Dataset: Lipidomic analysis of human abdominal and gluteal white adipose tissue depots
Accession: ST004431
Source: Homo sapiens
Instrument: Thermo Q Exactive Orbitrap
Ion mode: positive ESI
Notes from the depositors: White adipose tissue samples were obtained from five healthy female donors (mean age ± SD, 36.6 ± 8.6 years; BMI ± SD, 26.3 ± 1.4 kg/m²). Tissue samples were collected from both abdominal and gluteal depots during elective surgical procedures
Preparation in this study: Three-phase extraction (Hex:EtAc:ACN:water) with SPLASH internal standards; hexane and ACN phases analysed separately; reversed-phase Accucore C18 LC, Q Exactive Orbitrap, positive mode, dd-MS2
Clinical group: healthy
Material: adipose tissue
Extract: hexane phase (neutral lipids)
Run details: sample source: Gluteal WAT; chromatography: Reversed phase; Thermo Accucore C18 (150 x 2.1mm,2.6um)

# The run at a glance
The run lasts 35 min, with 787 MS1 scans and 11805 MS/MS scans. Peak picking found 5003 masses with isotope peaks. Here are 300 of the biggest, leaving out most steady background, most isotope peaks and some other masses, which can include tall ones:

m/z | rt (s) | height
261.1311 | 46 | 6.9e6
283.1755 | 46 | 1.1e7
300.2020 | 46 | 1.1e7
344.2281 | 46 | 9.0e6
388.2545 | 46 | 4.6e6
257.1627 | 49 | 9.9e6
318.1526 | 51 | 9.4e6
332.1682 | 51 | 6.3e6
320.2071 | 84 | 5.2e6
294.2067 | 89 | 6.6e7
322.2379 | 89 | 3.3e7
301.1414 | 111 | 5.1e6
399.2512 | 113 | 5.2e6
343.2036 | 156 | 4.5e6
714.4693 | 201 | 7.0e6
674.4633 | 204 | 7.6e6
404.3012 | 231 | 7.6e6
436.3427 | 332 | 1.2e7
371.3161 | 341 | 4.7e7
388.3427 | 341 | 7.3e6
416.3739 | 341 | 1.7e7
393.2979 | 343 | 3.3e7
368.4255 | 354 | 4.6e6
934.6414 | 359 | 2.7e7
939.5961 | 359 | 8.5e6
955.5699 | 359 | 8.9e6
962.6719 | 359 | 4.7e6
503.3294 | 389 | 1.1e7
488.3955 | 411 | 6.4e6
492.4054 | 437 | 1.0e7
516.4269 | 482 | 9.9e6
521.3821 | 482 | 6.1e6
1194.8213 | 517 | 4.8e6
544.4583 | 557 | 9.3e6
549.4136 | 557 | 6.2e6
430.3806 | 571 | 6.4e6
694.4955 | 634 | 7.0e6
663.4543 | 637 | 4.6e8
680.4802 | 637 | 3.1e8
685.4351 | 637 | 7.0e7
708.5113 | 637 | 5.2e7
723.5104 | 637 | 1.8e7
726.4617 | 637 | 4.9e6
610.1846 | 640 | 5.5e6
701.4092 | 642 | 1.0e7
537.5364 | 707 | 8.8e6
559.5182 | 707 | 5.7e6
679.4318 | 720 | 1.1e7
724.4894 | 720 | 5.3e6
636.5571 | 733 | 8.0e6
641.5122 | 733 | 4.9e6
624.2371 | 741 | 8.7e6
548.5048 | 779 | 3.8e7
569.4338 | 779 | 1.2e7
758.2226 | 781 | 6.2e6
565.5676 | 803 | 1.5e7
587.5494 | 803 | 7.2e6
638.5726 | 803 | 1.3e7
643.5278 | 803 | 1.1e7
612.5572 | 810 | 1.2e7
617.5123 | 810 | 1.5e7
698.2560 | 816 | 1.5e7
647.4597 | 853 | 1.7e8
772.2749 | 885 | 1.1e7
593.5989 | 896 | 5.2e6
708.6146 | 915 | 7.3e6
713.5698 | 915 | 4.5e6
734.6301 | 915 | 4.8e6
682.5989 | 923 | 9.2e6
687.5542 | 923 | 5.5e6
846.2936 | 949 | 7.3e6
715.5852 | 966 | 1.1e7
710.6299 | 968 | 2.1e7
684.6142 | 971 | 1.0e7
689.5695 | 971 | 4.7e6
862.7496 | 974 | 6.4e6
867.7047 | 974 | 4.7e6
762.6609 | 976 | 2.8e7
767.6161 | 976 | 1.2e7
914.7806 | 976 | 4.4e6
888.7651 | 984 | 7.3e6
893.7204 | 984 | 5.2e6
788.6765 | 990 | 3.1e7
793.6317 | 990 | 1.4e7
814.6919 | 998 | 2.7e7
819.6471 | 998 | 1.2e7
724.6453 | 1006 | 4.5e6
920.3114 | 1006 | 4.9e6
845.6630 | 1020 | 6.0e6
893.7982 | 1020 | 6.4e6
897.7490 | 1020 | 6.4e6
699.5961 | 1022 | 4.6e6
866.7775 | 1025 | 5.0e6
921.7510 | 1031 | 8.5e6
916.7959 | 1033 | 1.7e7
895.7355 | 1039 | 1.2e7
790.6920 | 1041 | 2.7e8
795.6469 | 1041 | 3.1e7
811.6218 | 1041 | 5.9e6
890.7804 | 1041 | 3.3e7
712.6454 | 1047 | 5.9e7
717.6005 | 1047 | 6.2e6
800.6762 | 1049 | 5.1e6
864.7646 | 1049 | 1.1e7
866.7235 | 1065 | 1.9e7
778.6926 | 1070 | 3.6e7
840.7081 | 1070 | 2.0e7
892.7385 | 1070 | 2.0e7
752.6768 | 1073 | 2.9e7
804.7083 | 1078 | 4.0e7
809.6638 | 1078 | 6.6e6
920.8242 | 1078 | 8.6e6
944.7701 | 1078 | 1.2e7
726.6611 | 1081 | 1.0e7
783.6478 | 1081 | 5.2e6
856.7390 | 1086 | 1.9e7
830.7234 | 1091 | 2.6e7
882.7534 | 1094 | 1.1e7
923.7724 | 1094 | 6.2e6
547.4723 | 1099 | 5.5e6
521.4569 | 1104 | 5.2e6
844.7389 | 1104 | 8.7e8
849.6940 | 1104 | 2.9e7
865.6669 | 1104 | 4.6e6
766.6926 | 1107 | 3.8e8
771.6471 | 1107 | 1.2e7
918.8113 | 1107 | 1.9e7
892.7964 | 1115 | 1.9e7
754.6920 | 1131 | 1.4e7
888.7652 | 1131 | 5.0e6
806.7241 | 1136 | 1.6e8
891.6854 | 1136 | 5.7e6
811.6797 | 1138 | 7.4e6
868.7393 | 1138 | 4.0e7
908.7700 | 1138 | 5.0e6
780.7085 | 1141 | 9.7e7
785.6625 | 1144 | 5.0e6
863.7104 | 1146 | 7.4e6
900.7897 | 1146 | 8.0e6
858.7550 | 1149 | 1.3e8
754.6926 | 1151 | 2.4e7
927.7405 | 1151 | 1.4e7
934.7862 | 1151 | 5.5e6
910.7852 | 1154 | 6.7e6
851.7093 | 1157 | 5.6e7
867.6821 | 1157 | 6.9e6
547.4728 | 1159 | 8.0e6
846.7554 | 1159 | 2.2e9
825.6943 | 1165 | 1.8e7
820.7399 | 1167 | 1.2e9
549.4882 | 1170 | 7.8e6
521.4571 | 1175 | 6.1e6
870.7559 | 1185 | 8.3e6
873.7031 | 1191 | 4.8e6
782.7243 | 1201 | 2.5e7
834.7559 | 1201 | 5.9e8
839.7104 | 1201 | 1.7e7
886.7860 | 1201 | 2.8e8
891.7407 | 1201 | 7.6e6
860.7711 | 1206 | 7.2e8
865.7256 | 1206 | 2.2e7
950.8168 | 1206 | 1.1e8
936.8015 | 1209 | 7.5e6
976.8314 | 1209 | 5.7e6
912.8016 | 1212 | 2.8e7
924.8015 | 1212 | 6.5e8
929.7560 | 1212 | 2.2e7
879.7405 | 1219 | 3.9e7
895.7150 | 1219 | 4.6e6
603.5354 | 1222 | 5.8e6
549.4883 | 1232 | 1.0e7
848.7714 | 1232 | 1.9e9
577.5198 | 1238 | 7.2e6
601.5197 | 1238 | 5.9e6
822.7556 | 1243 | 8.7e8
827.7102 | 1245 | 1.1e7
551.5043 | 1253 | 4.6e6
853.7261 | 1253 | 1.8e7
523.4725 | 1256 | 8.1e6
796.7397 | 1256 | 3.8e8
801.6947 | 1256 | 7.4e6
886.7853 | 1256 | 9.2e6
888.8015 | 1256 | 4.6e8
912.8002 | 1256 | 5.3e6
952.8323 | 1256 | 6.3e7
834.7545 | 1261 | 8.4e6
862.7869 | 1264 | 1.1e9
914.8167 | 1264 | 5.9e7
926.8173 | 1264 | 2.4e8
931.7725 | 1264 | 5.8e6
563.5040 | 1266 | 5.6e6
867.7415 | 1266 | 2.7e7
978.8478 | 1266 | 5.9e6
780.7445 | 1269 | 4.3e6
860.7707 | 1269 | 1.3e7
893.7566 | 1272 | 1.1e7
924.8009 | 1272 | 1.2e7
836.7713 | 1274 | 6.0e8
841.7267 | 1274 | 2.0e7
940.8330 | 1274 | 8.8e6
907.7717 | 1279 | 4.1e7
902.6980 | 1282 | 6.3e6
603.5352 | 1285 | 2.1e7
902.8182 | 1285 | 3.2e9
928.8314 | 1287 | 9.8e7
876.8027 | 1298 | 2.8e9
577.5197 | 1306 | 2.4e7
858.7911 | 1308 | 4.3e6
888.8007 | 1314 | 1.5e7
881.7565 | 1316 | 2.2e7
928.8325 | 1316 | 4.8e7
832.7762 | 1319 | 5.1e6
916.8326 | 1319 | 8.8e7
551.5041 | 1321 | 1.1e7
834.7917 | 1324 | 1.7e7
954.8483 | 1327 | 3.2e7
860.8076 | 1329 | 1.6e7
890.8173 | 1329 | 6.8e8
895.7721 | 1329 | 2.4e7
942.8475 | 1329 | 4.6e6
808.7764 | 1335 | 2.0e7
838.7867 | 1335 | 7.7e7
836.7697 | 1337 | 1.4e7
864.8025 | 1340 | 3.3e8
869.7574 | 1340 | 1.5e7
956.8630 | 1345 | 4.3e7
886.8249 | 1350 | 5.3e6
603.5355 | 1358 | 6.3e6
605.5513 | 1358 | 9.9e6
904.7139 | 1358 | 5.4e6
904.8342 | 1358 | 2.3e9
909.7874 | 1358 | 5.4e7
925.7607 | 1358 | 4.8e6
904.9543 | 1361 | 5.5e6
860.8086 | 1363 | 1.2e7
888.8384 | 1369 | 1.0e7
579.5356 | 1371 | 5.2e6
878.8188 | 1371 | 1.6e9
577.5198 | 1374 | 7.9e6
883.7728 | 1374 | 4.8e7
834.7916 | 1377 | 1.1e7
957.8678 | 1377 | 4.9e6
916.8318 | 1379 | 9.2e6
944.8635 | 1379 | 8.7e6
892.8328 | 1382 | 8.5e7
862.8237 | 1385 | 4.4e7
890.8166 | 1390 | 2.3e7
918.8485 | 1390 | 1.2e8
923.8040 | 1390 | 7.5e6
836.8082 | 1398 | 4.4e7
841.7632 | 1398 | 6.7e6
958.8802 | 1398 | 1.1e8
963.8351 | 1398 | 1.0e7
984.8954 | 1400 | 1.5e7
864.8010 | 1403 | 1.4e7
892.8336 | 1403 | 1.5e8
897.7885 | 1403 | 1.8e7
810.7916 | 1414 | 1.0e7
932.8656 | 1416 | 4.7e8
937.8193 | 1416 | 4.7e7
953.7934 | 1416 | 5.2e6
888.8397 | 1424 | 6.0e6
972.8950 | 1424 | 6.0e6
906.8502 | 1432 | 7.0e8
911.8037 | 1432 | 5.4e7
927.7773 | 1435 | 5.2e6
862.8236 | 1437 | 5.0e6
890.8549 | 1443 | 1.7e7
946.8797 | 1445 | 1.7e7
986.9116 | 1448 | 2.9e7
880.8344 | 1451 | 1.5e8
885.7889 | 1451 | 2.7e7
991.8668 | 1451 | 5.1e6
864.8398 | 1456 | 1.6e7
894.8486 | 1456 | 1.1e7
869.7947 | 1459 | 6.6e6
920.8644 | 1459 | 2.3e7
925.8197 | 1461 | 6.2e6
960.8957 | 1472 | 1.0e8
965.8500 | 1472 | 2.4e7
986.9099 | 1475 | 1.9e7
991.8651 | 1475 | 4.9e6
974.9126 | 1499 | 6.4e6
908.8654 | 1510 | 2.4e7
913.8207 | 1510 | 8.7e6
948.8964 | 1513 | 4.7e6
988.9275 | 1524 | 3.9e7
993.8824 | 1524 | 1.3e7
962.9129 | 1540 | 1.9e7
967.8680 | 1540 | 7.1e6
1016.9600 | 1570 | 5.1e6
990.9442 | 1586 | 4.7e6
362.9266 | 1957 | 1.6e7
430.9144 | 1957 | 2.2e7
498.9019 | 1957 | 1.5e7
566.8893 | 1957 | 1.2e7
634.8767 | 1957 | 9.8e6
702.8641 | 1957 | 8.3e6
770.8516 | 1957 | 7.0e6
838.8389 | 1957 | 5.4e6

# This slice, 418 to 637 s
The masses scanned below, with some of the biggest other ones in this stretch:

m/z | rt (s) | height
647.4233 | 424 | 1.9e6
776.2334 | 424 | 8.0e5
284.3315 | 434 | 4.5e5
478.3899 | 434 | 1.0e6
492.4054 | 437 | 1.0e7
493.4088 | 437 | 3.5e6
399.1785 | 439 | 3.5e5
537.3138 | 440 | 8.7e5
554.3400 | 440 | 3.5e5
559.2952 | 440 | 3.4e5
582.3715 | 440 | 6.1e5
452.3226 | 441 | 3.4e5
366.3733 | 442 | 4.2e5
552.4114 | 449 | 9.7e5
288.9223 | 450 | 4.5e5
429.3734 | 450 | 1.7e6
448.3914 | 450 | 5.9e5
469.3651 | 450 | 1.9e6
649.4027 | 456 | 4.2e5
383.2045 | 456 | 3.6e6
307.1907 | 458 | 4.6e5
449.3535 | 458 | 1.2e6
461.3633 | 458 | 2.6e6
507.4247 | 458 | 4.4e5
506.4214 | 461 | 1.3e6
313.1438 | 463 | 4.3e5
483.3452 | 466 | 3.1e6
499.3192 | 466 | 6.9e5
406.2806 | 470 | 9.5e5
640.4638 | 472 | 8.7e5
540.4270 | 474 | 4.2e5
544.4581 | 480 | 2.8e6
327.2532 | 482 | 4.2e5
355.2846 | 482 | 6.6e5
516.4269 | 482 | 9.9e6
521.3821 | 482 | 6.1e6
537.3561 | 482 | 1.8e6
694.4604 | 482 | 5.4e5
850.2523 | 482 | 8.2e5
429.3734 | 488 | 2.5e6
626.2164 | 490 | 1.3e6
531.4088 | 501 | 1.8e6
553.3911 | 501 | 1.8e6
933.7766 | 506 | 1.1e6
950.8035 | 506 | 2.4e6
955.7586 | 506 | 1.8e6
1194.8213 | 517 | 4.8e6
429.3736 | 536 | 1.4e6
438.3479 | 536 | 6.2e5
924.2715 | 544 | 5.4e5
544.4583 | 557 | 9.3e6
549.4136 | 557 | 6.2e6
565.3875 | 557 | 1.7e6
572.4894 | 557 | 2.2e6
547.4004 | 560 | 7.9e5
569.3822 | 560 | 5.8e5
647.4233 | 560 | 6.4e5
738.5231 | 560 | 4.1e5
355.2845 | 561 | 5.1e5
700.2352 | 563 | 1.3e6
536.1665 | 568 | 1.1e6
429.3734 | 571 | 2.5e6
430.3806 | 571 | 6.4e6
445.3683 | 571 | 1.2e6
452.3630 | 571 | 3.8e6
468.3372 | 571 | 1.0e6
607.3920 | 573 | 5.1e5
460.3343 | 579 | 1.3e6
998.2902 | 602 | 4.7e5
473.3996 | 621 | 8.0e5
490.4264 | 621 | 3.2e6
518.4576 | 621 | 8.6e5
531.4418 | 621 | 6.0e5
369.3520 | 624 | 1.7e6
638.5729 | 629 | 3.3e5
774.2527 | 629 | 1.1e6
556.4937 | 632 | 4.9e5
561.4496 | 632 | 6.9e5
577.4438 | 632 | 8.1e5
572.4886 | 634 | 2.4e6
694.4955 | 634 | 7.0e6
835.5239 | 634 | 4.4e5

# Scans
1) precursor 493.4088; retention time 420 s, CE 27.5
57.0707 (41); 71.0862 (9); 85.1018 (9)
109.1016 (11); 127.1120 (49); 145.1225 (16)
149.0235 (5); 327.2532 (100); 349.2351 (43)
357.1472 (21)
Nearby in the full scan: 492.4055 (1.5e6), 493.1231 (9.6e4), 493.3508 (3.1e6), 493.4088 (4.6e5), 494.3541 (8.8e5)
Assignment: Tentative composition C30H54NO4+. Class: Benzene and substituted derivatives. What was isolated is the M+1 isotope of that ion. The spectrum may be mixed.

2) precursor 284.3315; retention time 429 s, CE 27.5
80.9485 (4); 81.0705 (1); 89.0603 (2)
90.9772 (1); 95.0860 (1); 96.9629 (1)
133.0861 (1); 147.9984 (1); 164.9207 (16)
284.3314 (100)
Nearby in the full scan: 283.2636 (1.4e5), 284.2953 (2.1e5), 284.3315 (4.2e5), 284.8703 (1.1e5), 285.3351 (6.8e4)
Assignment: Tentative composition C19H42N+. This spectrum alone may not be enough to confirm it.

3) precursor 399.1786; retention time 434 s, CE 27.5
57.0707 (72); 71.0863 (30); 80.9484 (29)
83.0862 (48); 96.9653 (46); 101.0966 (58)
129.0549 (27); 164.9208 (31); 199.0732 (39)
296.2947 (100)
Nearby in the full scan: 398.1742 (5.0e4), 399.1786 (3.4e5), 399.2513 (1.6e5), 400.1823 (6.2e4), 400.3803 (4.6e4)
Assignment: Ion formula C18H32KO7+; adduct and structure open. Class: Carboxylic acids and derivatives. Another ion of the same compound would help confirm this.
Fragment ions:
57.0707 = C4H9+
71.0863 = C5H11+
83.0862 = C6H11+
101.0966 = C6H13O+
129.0549 = C6H9O3+
199.0732 = C8H16KO3+

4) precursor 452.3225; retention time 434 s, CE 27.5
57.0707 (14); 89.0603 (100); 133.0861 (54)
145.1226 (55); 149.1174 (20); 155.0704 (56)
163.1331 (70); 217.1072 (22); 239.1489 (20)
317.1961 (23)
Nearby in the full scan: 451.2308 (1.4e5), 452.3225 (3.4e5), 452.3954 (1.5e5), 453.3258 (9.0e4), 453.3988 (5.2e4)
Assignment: [M+NH4]+ of C22H42O8, probably Bis[2-(2-butoxyethoxy)ethyl] hexandioate, CCCCOCCOCCOC(=O)CCCCC(=O)OCCOCCOCCCC.
Structure candidates for C22H42O8 [M+NH4]+, most likely first:
Bis[2-(2-butoxyethoxy)ethyl] hexandioate, CCCCOCCOCCOC(=O)CCCCC(=O)OCCOCCOCCCC (0.72)
not listed (0.28)
Fragment ions:
57.0707 = C4H9+
89.0603 = C4H9O2+
133.0861 = C6H13O3+
145.1226 = C8H17O2+
155.0704 = C8H11O3+
163.1331 = C8H19O3+
217.1072 = C10H17O5+

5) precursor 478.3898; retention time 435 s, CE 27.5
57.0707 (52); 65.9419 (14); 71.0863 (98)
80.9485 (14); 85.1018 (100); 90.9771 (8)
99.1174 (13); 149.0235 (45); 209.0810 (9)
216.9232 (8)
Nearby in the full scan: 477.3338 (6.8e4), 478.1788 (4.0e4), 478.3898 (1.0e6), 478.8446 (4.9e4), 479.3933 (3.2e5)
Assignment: C29H52NO4+; most likely C29H48O4 as [M+NH4]+. No structure assigned. Class: Benzene and substituted derivatives.
Structure candidates for C29H48O4 [M+NH4]+, most likely first:
1-O-decyl 2-O-undecyl benzene-1,2-dicarboxylate, CCCCCCCCCCCOC(=O)c1ccccc1C(=O)OCCCCCCCCCC (0.16)
CC(C)CCCCCCCCOC(=O)c1ccccc1C(=O)OCCCCCCCC(C)C (0.04)
not listed (0.80)
Fragment ions:
57.0707 = C4H9+
71.0863 = C5H11+
85.1018 = C6H13+
99.1174 = C7H15+
149.0235 = C8H5O3+
209.0810 = C11H13O4+

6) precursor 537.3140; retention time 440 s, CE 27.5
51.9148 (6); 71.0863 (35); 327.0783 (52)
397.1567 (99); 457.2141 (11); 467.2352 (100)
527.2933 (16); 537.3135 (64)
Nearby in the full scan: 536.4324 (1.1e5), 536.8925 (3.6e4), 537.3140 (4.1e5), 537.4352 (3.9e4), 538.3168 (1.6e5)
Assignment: C33H46O4P+; most likely C33H45O4P as [M+H]+. No structure assigned. Class: Organic phosphoric acids and derivatives.
Structure candidates for C33H45O4P [M+H]+, most likely first:
tris[4-(2-methylbutan-2-yl)phenyl] phosphate, CCC(C)(C)c1ccc(OP(=O)(Oc2ccc(C(C)(C)CC)cc2)Oc2ccc(C(C)(C)CC)cc2)cc1 (0.49)
tris[2-(2-methylbutan-2-yl)phenyl] phosphate, CCC(C)(C)c1ccccc1OP(=O)(Oc1ccccc1C(C)(C)CC)Oc1ccccc1C(C)(C)CC (0.05)
not listed (0.46)
Fragment ions:
71.0863 = C5H11+
327.0783 = C18H16O4P+
397.1567 = C23H26O4P+ loss of C10H20
467.2352 = C28H36O4P+ loss of C5H10
537.3135 = C33H46O4P+ precursor

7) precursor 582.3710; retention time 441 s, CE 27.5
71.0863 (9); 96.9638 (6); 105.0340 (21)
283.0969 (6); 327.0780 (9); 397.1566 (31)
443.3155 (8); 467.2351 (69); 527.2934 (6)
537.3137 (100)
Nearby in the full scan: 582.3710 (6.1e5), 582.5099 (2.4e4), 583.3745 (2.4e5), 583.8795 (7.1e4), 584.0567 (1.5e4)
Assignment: Mass differences fit C2H7N to 537.3137. By mass alone: 71.0863 C5H11+.

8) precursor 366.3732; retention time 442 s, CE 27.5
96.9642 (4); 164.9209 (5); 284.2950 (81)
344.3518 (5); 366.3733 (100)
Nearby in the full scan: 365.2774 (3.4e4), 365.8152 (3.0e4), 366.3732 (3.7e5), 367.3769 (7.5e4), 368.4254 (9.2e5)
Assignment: Formula candidates: C24H48NO+ 0.72. The first would be C24H47NO as [M+H]+.

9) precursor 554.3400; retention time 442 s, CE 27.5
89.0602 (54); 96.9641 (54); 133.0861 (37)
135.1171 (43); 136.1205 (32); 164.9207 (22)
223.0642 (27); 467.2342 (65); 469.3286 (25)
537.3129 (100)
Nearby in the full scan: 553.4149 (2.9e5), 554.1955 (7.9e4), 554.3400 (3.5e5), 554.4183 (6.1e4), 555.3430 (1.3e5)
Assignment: Comes out with scan 6, and together they fit one molecule, C33H45O4P, as [M+H]+ there and [M+NH4]+ here. That would make the ion C33H49NO4P+.

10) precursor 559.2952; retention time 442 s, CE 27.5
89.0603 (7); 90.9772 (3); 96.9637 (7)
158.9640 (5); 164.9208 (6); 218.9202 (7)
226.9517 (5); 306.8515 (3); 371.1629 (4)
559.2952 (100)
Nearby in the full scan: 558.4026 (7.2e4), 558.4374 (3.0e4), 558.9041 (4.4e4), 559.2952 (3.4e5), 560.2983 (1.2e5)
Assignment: Appears at about the same time as scan 6, and together they fit one molecule, C33H45O4P, as [M+H]+ there and [M+Na]+ here. The ion is then C33H45NaO4P+.

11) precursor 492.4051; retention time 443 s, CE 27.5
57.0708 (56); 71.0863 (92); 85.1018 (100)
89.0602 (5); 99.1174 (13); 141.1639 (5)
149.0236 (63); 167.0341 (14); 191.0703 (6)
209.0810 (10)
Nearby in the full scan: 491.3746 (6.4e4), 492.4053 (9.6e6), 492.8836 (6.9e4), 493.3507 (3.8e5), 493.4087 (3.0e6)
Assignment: C30H54NO4+; most likely C30H50O4 as [M+NH4]+. No structure assigned. Class: Benzene and substituted derivatives.
Fragment ions:
57.0708 = C4H9+
71.0863 = C5H11+
85.1018 = C6H13+
99.1174 = C7H15+
141.1639 = C10H21+
149.0236 = C8H5O3+
167.0341 = C8H7O4+
191.0703 = C11H11O3+
209.0810 = C11H13O4+

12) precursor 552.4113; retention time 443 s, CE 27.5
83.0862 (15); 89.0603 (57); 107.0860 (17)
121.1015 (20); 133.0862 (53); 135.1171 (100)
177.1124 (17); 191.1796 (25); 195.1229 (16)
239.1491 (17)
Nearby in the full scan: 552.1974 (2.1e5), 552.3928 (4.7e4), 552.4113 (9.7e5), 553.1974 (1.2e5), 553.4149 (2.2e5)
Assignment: Tentative composition C28H58NO9+.
Fragment ions:
83.0862 = C6H11+
89.0603 = C4H9O2+
107.0860 = C8H11+
133.0862 = C6H13O3+
177.1124 = C8H17O4+
191.1796 = C14H23+
195.1229 = C8H19O5+
239.1491 = C10H23O6+

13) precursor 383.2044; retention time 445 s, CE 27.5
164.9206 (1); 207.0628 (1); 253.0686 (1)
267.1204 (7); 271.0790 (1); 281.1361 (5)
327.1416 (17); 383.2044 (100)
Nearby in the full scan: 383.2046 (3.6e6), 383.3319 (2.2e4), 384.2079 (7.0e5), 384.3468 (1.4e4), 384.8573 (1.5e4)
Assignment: [M+Na]+ of C18H32O7, probably Tributyl citrate, CCCCOC(=O)CC(O)(CC(=O)OCCCC)C(=O)OCCCC.
Structure candidates for C18H32O7 [M+Na]+, most likely first:
Tributyl citrate, CCCCOC(=O)CC(O)(CC(=O)OCCCC)C(=O)OCCCC (0.89)
tris(2-methylpropyl) 2-hydroxypropane-1,2,3-tricarboxylate, CC(C)COC(=O)CC(O)(CC(=O)OCC(C)C)C(=O)OCC(C)C (0.06)
not listed (0.05)
Fragment ions:
207.0628 = C9H12NaO4+ loss of C9H20O3
253.0686 = C10H14NaO6+ loss of C8H18O
267.1204 = C12H20NaO5+ loss of C6H12O2
271.0790 = C10H16NaO7+ loss of C8H16
281.1361 = C13H22NaO5+ loss of C5H10O2
327.1416 = C14H24NaO7+ loss of C4H8
383.2044 = C18H32NaO7+ precursor

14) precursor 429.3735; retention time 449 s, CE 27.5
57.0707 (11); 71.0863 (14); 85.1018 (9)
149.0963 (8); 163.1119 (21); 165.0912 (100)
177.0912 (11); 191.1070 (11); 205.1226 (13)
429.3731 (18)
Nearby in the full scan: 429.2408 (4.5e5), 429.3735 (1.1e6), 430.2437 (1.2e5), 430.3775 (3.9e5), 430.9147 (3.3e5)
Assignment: Ion formula C29H49O2+; adduct and structure open. Class: Prenol lipids.
Fragment ions:
57.0707 = C4H9+
71.0863 = C5H11+
85.1018 = C6H13+
149.0963 = C10H13O+
163.1119 = C11H15O+
165.0912 = C10H13O2+
177.0912 = C11H13O2+
191.1070 = C12H15O2+
205.1226 = C13H17O2+
429.3731 = C29H49O2+ precursor

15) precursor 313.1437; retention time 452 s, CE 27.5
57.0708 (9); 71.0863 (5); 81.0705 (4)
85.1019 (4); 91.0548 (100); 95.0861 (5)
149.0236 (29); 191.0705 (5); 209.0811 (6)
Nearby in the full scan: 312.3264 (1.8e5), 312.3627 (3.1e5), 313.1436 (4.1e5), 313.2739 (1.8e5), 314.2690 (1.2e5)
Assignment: [M+H]+ of C19H20O4: Benzyl butyl phthalate, CCCCOC(=O)c1ccccc1C(=O)OCc1ccccc1, or an isomer much like it. Class: Benzene and substituted derivatives.
Fragment ions:
57.0708 = C4H9+
71.0863 = C5H11+
81.0705 = C6H9+
85.1019 = C6H13+
91.0548 = C7H7+
95.0861 = C7H11+
149.0236 = C8H5O3+ loss of C11H16O
191.0705 = C11H11O3+ loss of C8H10O
209.0811 = C11H13O4+ loss of C8H8

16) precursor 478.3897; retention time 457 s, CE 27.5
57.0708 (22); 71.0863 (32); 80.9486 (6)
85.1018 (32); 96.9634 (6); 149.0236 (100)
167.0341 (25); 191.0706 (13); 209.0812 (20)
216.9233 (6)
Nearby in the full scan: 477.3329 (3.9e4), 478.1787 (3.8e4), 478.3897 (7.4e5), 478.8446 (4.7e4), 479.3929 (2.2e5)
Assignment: C29H52NO4+; most likely C29H48O4 as [M+NH4]+. No structure assigned.
Structure candidates for C29H48O4 [M+NH4]+, most likely first:
1-O-decyl 2-O-undecyl benzene-1,2-dicarboxylate, CCCCCCCCCCCOC(=O)c1ccccc1C(=O)OCCCCCCCCCC (0.10)
2-O-octadecyl 1-O-propyl benzene-1,2-dicarboxylate, CCCCCCCCCCCCCCCCCCOC(=O)c1ccccc1C(=O)OCCC (0.05)
not listed (0.85)
Fragment ions:
57.0708 = C4H9+
71.0863 = C5H11+
85.1018 = C6H13+
149.0236 = C8H5O3+
167.0341 = C8H7O4+
191.0706 = C11H11O3+
209.0812 = C11H13O4+

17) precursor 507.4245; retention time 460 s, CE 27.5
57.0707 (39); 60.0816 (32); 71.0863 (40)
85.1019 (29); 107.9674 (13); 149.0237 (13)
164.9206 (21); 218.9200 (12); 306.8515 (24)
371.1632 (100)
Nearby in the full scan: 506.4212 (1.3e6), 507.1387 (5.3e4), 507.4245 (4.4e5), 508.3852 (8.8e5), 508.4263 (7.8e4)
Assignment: Ion formula C31H56NO4+; adduct and structure open. What was isolated is the M+1 isotope of that ion.

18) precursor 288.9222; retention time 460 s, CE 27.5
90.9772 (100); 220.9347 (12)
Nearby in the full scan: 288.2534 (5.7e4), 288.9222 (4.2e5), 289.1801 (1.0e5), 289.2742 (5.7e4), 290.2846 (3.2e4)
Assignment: Likely inorganic or metal-containing ion.

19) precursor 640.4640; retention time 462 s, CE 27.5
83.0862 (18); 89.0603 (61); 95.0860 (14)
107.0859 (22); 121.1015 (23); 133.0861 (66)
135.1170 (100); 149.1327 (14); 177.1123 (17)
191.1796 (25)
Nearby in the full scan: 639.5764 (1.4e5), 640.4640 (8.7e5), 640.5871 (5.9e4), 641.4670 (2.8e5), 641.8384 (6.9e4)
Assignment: Tentative composition C32H66NO11+. This spectrum alone may not be enough to confirm it.
Fragment ions:
83.0862 = C6H11+
89.0603 = C4H9O2+
95.0860 = C7H11+
107.0859 = C8H11+
133.0861 = C6H13O3+
177.1123 = C8H17O4+
191.1796 = C14H23+

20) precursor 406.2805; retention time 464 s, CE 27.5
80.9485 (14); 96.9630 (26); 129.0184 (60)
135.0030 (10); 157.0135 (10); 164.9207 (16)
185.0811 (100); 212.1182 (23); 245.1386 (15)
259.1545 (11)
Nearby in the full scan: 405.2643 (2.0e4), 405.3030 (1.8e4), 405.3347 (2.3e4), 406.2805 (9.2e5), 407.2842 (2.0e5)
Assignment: C20H40NO7+; most likely C20H36O7 as [M+NH4]+. No structure assigned. Class: Carboxylic acids and derivatives.
Structure candidates for C20H36O7 [M+NH4]+, most likely first:
CCCCCCOC(=O)C(O)(CC(=O)OCCCC)CC(=O)OCCCC (0.20)
CCCCCCOC(=O)CC(O)(CC(=O)OCCCC)C(=O)OCCCC (in silico) (0.12)
not listed (0.68)
Fragment ions:
129.0184 = C5H5O4+
157.0135 = C6H5O5+
185.0811 = C9H13O4+
245.1386 = C12H21O5+ loss of C8H19NO2
259.1545 = C13H23O5+ loss of C7H17NO2

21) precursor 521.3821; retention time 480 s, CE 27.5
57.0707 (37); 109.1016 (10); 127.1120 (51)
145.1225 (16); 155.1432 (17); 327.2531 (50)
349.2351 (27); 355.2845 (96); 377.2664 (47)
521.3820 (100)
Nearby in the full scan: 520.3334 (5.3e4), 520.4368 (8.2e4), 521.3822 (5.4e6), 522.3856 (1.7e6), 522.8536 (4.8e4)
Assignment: C29H54NaO6+; most likely C29H54O6 as [M+Na]+. No structure assigned. Class: Glycerolipids.
Fragment ions:
57.0707 = C4H9+
109.1016 = C8H13+
127.1120 = C8H15O+
145.1225 = C8H17O2+
155.1432 = C10H19O+
349.2351 = C19H34NaO4+ loss of C10H20O2
377.2664 = C21H38NaO4+ loss of C8H16O2
521.3820 = C29H54NaO6+ precursor

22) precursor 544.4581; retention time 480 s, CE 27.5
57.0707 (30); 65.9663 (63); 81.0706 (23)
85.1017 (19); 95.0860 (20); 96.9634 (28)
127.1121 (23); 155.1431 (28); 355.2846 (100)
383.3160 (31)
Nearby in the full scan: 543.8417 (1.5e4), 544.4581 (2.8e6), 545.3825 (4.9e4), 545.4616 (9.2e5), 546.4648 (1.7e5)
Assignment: C31H62NO6+; most likely C31H58O6 as [M+NH4]+. No structure assigned. Class: Glycerolipids.
Fragment ions:
57.0707 = C4H9+
81.0706 = C6H9+
85.1017 = C6H13+
95.0860 = C7H11+
127.1121 = C8H15O+
155.1431 = C10H19O+
355.2846 = C21H39O4+ loss of C10H23NO2
383.3160 = C23H43O4+ loss of C8H19NO2

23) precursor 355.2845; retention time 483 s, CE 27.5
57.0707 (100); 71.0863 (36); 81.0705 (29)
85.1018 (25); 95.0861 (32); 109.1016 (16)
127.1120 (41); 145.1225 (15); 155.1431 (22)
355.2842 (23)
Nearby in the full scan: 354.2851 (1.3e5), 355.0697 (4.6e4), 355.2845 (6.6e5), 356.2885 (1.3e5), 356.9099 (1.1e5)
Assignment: Comes out with scan 21, which has this ion among its fragments, so it may be a piece formed before the scan. From this scan alone: Ion formula C21H39O4+; adduct and structure open. May be an in-source fragment.
Fragment ions:
57.0707 = C4H9+
71.0863 = C5H11+
81.0705 = C6H9+
85.1018 = C6H13+
95.0861 = C7H11+
109.1016 = C8H13+
127.1120 = C8H15O+
145.1225 = C8H17O2+
155.1431 = C10H19O+
355.2842 = C21H39O4+ precursor

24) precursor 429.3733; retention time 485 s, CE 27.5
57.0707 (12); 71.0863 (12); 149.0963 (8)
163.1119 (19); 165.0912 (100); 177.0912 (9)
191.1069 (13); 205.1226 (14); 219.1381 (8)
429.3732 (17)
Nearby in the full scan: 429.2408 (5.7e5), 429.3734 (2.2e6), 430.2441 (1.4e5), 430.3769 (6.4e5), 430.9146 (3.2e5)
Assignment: Ion formula C29H49O2+; adduct and structure open. Class: Prenol lipids.
Fragment ions:
57.0707 = C4H9+
71.0863 = C5H11+
149.0963 = C10H13O+
163.1119 = C11H15O+
165.0912 = C10H13O2+
177.0912 = C11H13O2+
191.1069 = C12H15O2+
205.1226 = C13H17O2+
219.1381 = C14H19O2+
429.3732 = C29H49O2+ precursor

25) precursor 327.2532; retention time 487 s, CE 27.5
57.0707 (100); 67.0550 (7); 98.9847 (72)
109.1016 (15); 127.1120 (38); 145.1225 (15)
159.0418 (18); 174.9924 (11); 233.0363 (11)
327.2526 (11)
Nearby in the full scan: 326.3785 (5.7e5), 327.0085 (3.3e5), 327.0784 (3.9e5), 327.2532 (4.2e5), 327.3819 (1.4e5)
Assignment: Ion formula C19H35O4+; adduct and structure open. May be an in-source fragment.
Fragment ions:
57.0707 = C4H9+
67.0550 = C5H7+
109.1016 = C8H13+
127.1120 = C8H15O+
145.1225 = C8H17O2+ loss of C11H18O2
327.2526 = C19H35O4+ precursor

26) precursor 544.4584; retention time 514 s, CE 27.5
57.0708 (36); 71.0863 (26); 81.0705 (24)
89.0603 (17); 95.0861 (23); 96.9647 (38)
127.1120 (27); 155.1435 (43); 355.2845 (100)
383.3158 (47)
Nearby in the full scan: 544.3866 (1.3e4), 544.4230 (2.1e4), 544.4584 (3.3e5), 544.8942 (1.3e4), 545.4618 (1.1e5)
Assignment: C31H62NO6+; most likely C31H58O6 as [M+NH4]+. No structure assigned. Class: Glycerolipids.
Fragment ions:
57.0708 = C4H9+
71.0863 = C5H11+
81.0705 = C6H9+
95.0861 = C7H11+
127.1120 = C8H15O+
155.1435 = C10H19O+
355.2845 = C21H39O4+ loss of C10H23NO2
383.3158 = C23H43O4+ loss of C8H19NO2

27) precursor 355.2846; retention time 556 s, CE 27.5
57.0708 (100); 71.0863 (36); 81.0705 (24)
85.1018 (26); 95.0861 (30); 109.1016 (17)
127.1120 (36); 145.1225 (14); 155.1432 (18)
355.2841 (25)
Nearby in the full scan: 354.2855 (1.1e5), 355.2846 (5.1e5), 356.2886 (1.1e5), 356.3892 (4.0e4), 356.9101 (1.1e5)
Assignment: Ion formula C21H39O4+; adduct and structure open. May be an in-source fragment.
Fragment ions:
57.0708 = C4H9+
71.0863 = C5H11+
81.0705 = C6H9+
85.1018 = C6H13+
95.0861 = C7H11+
109.1016 = C8H13+
127.1120 = C8H15O+
145.1225 = C8H17O2+
155.1432 = C10H19O+
355.2841 = C21H39O4+ precursor

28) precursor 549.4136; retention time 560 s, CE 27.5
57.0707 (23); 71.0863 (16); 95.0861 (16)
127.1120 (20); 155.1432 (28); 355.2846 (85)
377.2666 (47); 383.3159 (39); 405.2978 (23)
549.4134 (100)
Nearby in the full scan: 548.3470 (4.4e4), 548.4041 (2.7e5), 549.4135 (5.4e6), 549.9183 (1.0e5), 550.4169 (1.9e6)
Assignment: C31H58NaO6+; most likely C31H58O6 as [M+Na]+. No structure assigned. Class: Glycerolipids.
Fragment ions:
57.0707 = C4H9+
71.0863 = C5H11+
95.0861 = C7H11+
127.1120 = C8H15O+
155.1432 = C10H19O+
377.2666 = C21H38NaO4+ loss of C10H20O2
405.2978 = C23H42NaO4+ loss of C8H16O2
549.4134 = C31H58NaO6+ precursor

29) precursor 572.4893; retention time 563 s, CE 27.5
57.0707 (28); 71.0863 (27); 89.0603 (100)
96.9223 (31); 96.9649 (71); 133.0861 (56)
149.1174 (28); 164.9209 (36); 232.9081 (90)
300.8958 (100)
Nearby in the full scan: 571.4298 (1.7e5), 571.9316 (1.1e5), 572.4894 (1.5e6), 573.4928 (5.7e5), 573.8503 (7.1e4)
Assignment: Lipid: TG 30:0 (C33H62O6, [M+NH4]+).
Fragment ions:
57.0707 = C4H9+
71.0863 = C5H11+

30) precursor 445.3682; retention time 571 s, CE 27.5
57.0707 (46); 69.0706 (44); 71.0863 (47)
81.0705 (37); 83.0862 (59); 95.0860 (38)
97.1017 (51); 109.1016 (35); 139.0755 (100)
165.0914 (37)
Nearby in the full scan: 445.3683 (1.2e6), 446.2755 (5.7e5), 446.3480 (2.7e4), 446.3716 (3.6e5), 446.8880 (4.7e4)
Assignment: Ion formula C29H49O3+; adduct and structure open.
Fragment ions:
57.0707 = C4H9+
69.0706 = C5H9+
71.0863 = C5H11+
81.0705 = C6H9+
83.0862 = C6H11+
95.0860 = C7H11+
97.1017 = C7H13+
109.1016 = C8H13+
139.0755 = C8H11O2+
165.0914 = C10H13O2+

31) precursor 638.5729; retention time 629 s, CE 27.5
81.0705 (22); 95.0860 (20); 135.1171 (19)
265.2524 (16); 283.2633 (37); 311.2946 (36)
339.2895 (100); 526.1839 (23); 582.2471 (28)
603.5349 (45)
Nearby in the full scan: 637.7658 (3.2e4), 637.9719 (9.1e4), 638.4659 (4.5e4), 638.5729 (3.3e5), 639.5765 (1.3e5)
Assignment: diacylglycerol; DG 18:1_18:1; C39H72O5; [M+NH4]+.
Fragment ions:
81.0705 = C6H9+
95.0860 = C7H11+
283.2633 = C18H35O2+
311.2946 = C20H39O2+
339.2895 = C21H39O3+
603.5349 = C39H71O4+ loss of H2O + NH3

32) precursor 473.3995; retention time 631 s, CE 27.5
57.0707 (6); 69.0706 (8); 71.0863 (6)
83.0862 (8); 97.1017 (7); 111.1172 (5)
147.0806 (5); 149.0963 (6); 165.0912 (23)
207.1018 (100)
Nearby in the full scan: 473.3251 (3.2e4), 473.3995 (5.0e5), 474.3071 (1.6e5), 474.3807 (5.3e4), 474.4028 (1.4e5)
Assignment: Putatively alpha-TOCHOPHERYL ACETATE (C31H52O3, [M+H]+): CC(=O)Oc1c(C)c(C)c2c(c1C)CCC(C)(CCCC(C)CCCC(C)CCCC(C)C)O2 Chain, branch and double-bond positions are not determined. Belongs to Lipids and lipid-like molecules / Prenol lipids.
Fragment ions:
57.0707 = C4H9+
69.0706 = C5H9+
71.0863 = C5H11+
83.0862 = C6H11+
97.1017 = C7H13+
111.1172 = C8H15+
147.0806 = C10H11O+
149.0963 = C10H13O+
165.0912 = C10H13O2+
207.1018 = C12H15O3+

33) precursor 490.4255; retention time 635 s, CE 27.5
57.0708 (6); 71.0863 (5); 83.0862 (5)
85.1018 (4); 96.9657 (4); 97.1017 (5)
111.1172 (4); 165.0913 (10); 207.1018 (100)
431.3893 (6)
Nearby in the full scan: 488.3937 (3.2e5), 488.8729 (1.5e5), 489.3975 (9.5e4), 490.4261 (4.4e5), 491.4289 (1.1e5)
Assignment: Appears at about the same time as scan 32, and together they fit one molecule, C31H52O3, as [M+H]+ there and [M+NH4]+ here. Neutral formula C31H52O3 ([M+NH4]+); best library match alpha-TOCHOPHERYL ACETATE, SMILES CC(=O)Oc1c(C)c(C)c2c(c1C)CCC(C)(CCCC(C)CCCC(C)CCCC(C)C)O2. The spectrum does not place double bonds or branches.
Fragment ions:
57.0708 = C4H9+
71.0863 = C5H11+
83.0862 = C6H11+
85.1018 = C6H13+
97.1017 = C7H13+
111.1172 = C8H15+
165.0913 = C10H13O2+
207.1018 = C12H15O3+
431.3893 = C29H51O2+ loss of C2H5NO

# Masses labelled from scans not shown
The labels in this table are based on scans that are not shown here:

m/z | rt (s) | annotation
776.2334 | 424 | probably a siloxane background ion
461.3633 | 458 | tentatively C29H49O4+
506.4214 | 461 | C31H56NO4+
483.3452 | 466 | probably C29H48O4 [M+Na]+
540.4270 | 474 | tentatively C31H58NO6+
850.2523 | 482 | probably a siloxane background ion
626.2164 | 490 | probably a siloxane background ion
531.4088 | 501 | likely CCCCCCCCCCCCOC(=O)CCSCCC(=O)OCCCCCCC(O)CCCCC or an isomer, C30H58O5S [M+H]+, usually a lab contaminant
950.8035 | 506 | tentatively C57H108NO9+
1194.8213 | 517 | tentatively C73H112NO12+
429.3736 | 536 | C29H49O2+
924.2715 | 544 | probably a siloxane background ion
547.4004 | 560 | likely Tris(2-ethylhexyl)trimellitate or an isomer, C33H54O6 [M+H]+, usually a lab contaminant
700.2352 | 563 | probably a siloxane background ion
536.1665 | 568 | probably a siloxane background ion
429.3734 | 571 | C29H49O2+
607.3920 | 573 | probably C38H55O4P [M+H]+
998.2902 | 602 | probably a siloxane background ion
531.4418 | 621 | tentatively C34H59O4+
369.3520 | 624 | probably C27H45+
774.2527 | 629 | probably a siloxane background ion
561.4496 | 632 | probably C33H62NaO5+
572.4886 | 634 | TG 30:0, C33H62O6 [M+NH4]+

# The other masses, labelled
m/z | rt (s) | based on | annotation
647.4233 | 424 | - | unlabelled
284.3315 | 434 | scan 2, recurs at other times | tentatively C19H42N+ (perhaps background, or a peak's tail)
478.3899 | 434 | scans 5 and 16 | probably C29H48O4 [M+NH4]+
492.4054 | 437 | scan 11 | probably C30H50O4 [M+NH4]+
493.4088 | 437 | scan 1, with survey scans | probably an isotope peak of 492.4054
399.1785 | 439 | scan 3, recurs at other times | probably C18H32KO7+ (perhaps background, or a peak's tail)
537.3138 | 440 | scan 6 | probably C33H45O4P [M+H]+
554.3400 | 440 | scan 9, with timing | probably [M+NH4]+ of the molecule that gives 537.3138 (C33H45O4P)
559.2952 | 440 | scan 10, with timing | probably [M+Na]+ of the molecule that gives 537.3138 (C33H45O4P)
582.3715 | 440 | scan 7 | unlabelled
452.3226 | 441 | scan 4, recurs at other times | likely Bis[2-(2-butoxyethoxy)ethyl] hexandioate, C22H42O8 [M+NH4]+, usually a lab contaminant (perhaps background, or a peak's tail)
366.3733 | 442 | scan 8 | unlabelled
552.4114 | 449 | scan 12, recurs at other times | tentatively C28H58NO9+ (perhaps background, or a peak's tail)
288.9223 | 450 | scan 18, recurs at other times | probably an inorganic or metal-containing ion (perhaps background, or a peak's tail)
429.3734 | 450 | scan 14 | C29H49O2+
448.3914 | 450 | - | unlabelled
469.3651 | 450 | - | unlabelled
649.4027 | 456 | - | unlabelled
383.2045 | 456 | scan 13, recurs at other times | likely Tributyl citrate, C18H32O7 [M+Na]+, usually a lab contaminant (perhaps background, or a peak's tail)
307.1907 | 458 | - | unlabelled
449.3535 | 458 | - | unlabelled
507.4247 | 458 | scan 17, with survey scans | probably an isotope peak of 506.4214
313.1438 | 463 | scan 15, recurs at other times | Benzyl butyl phthalate or an isomer, C19H20O4 [M+H]+, usually a lab contaminant (perhaps background, or a peak's tail)
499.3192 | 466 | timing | probably [M+K]+ of the molecule that gives 483.3452 (C29H48O4)
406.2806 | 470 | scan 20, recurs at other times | probably C20H36O7 [M+NH4]+ (perhaps background, or a peak's tail)
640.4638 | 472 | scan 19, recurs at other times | tentatively C32H66NO11+ (perhaps background, or a peak's tail)
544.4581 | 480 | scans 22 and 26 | probably C31H58O6 [M+NH4]+
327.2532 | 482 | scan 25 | probably C19H35O4+
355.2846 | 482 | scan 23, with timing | C21H39O4+, probably an in-source fragment of the molecule that gives 521.3821 (C29H54O6)
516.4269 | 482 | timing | probably [M+NH4]+ of the molecule that gives 521.3821 (C29H54O6)
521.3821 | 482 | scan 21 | probably C29H54O6 [M+Na]+
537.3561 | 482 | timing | probably [M+K]+ of the molecule that gives 521.3821 (C29H54O6)
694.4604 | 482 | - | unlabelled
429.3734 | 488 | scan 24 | C29H49O2+
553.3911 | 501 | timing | probably [M+Na]+ of the molecule that gives 531.4088 (likely CCCCCCCCCCCCOC(=O)CCSCCC(=O)OCCCCCCC(O)CCCCC or an isomer), usually a lab contaminant
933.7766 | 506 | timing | probably [M+H]+ of the molecule that gives 950.8035 (tentatively C57H104O9)
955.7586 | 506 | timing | probably [M+Na]+ of the molecule that gives 950.8035 (tentatively C57H104O9)
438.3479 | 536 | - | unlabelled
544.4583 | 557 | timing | probably [M+NH4]+ of the molecule that gives 549.4136 (C31H58O6)
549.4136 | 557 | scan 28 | probably C31H58O6 [M+Na]+
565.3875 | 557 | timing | probably [M+K]+ of the molecule that gives 549.4136 (C31H58O6)
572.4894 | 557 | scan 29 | TG 30:0, C33H62O6 [M+NH4]+
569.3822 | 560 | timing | probably [M+Na]+ of the molecule that gives 547.4004 (likely Tris(2-ethylhexyl)trimellitate or an isomer), usually a lab contaminant
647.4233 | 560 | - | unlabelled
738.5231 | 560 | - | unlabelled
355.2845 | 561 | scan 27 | C21H39O4+
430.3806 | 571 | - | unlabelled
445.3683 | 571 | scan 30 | C29H49O3+
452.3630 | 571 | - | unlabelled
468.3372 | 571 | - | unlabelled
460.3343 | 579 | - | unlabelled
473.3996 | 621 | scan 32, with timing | probably [M+H]+ of the molecule that gives 490.4264 (putatively alpha-TOCHOPHERYL ACETATE or an isomer)
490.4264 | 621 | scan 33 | putatively alpha-TOCHOPHERYL ACETATE or an isomer, C31H52O3 [M+NH4]+
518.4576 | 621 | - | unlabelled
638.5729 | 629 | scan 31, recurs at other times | DG 18:1_18:1, C39H72O5 [M+NH4]+ (perhaps background, or a peak's tail)
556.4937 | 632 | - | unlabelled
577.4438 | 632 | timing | probably [M+Na]+ of the molecule that gives 572.4886 (TG 30:0)
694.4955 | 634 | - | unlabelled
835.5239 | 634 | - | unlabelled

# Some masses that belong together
- At 440 s, 3 masses probably come from one molecule, C33H45O4P: 537.3138 [M+H]+, 559.2952 [M+Na]+ and 554.3400 [M+NH4]+.
- At 466 s, 2 masses probably come from one molecule, C29H48O4: 483.3452 [M+Na]+ and 499.3192 [M+K]+.
- At 482 s, 4 masses probably come from one molecule, C29H54O6: 521.3821 [M+Na]+, 516.4269 [M+NH4]+, 537.3561 [M+K]+ and 355.2846 fragment.
- At 501 s, 2 masses probably come from one molecule, likely CCCCCCCCCCCCOC(=O)CCSCCC(=O)OCCCCCCC(O)CCCCC or an isomer (C30H58O5S), usually a lab contaminant: 531.4088 [M+H]+ and 553.3911 [M+Na]+.
- At 506 s, 3 masses probably come from one molecule, C57H104O9: 950.8035 [M+NH4]+, 933.7766 [M+H]+ and 955.7586 [M+Na]+.
- At 557 s, 3 masses probably come from one molecule, C31H58O6: 549.4136 [M+Na]+, 544.4583 [M+NH4]+ and 565.3875 [M+K]+.
- At 560 s, 2 masses probably come from one molecule, likely Tris(2-ethylhexyl)trimellitate or an isomer (C33H54O6), usually a lab contaminant: 547.4004 [M+H]+ and 569.3822 [M+Na]+.
- At 621 s, 2 masses probably come from one molecule, putatively alpha-TOCHOPHERYL ACETATE or an isomer (C31H52O3): 490.4264 [M+NH4]+ and 473.3996 [M+H]+.
- At 634 s, 2 masses probably come from one molecule, TG 30:0 (C33H62O6): 572.4886 [M+NH4]+ and 577.4438 [M+Na]+.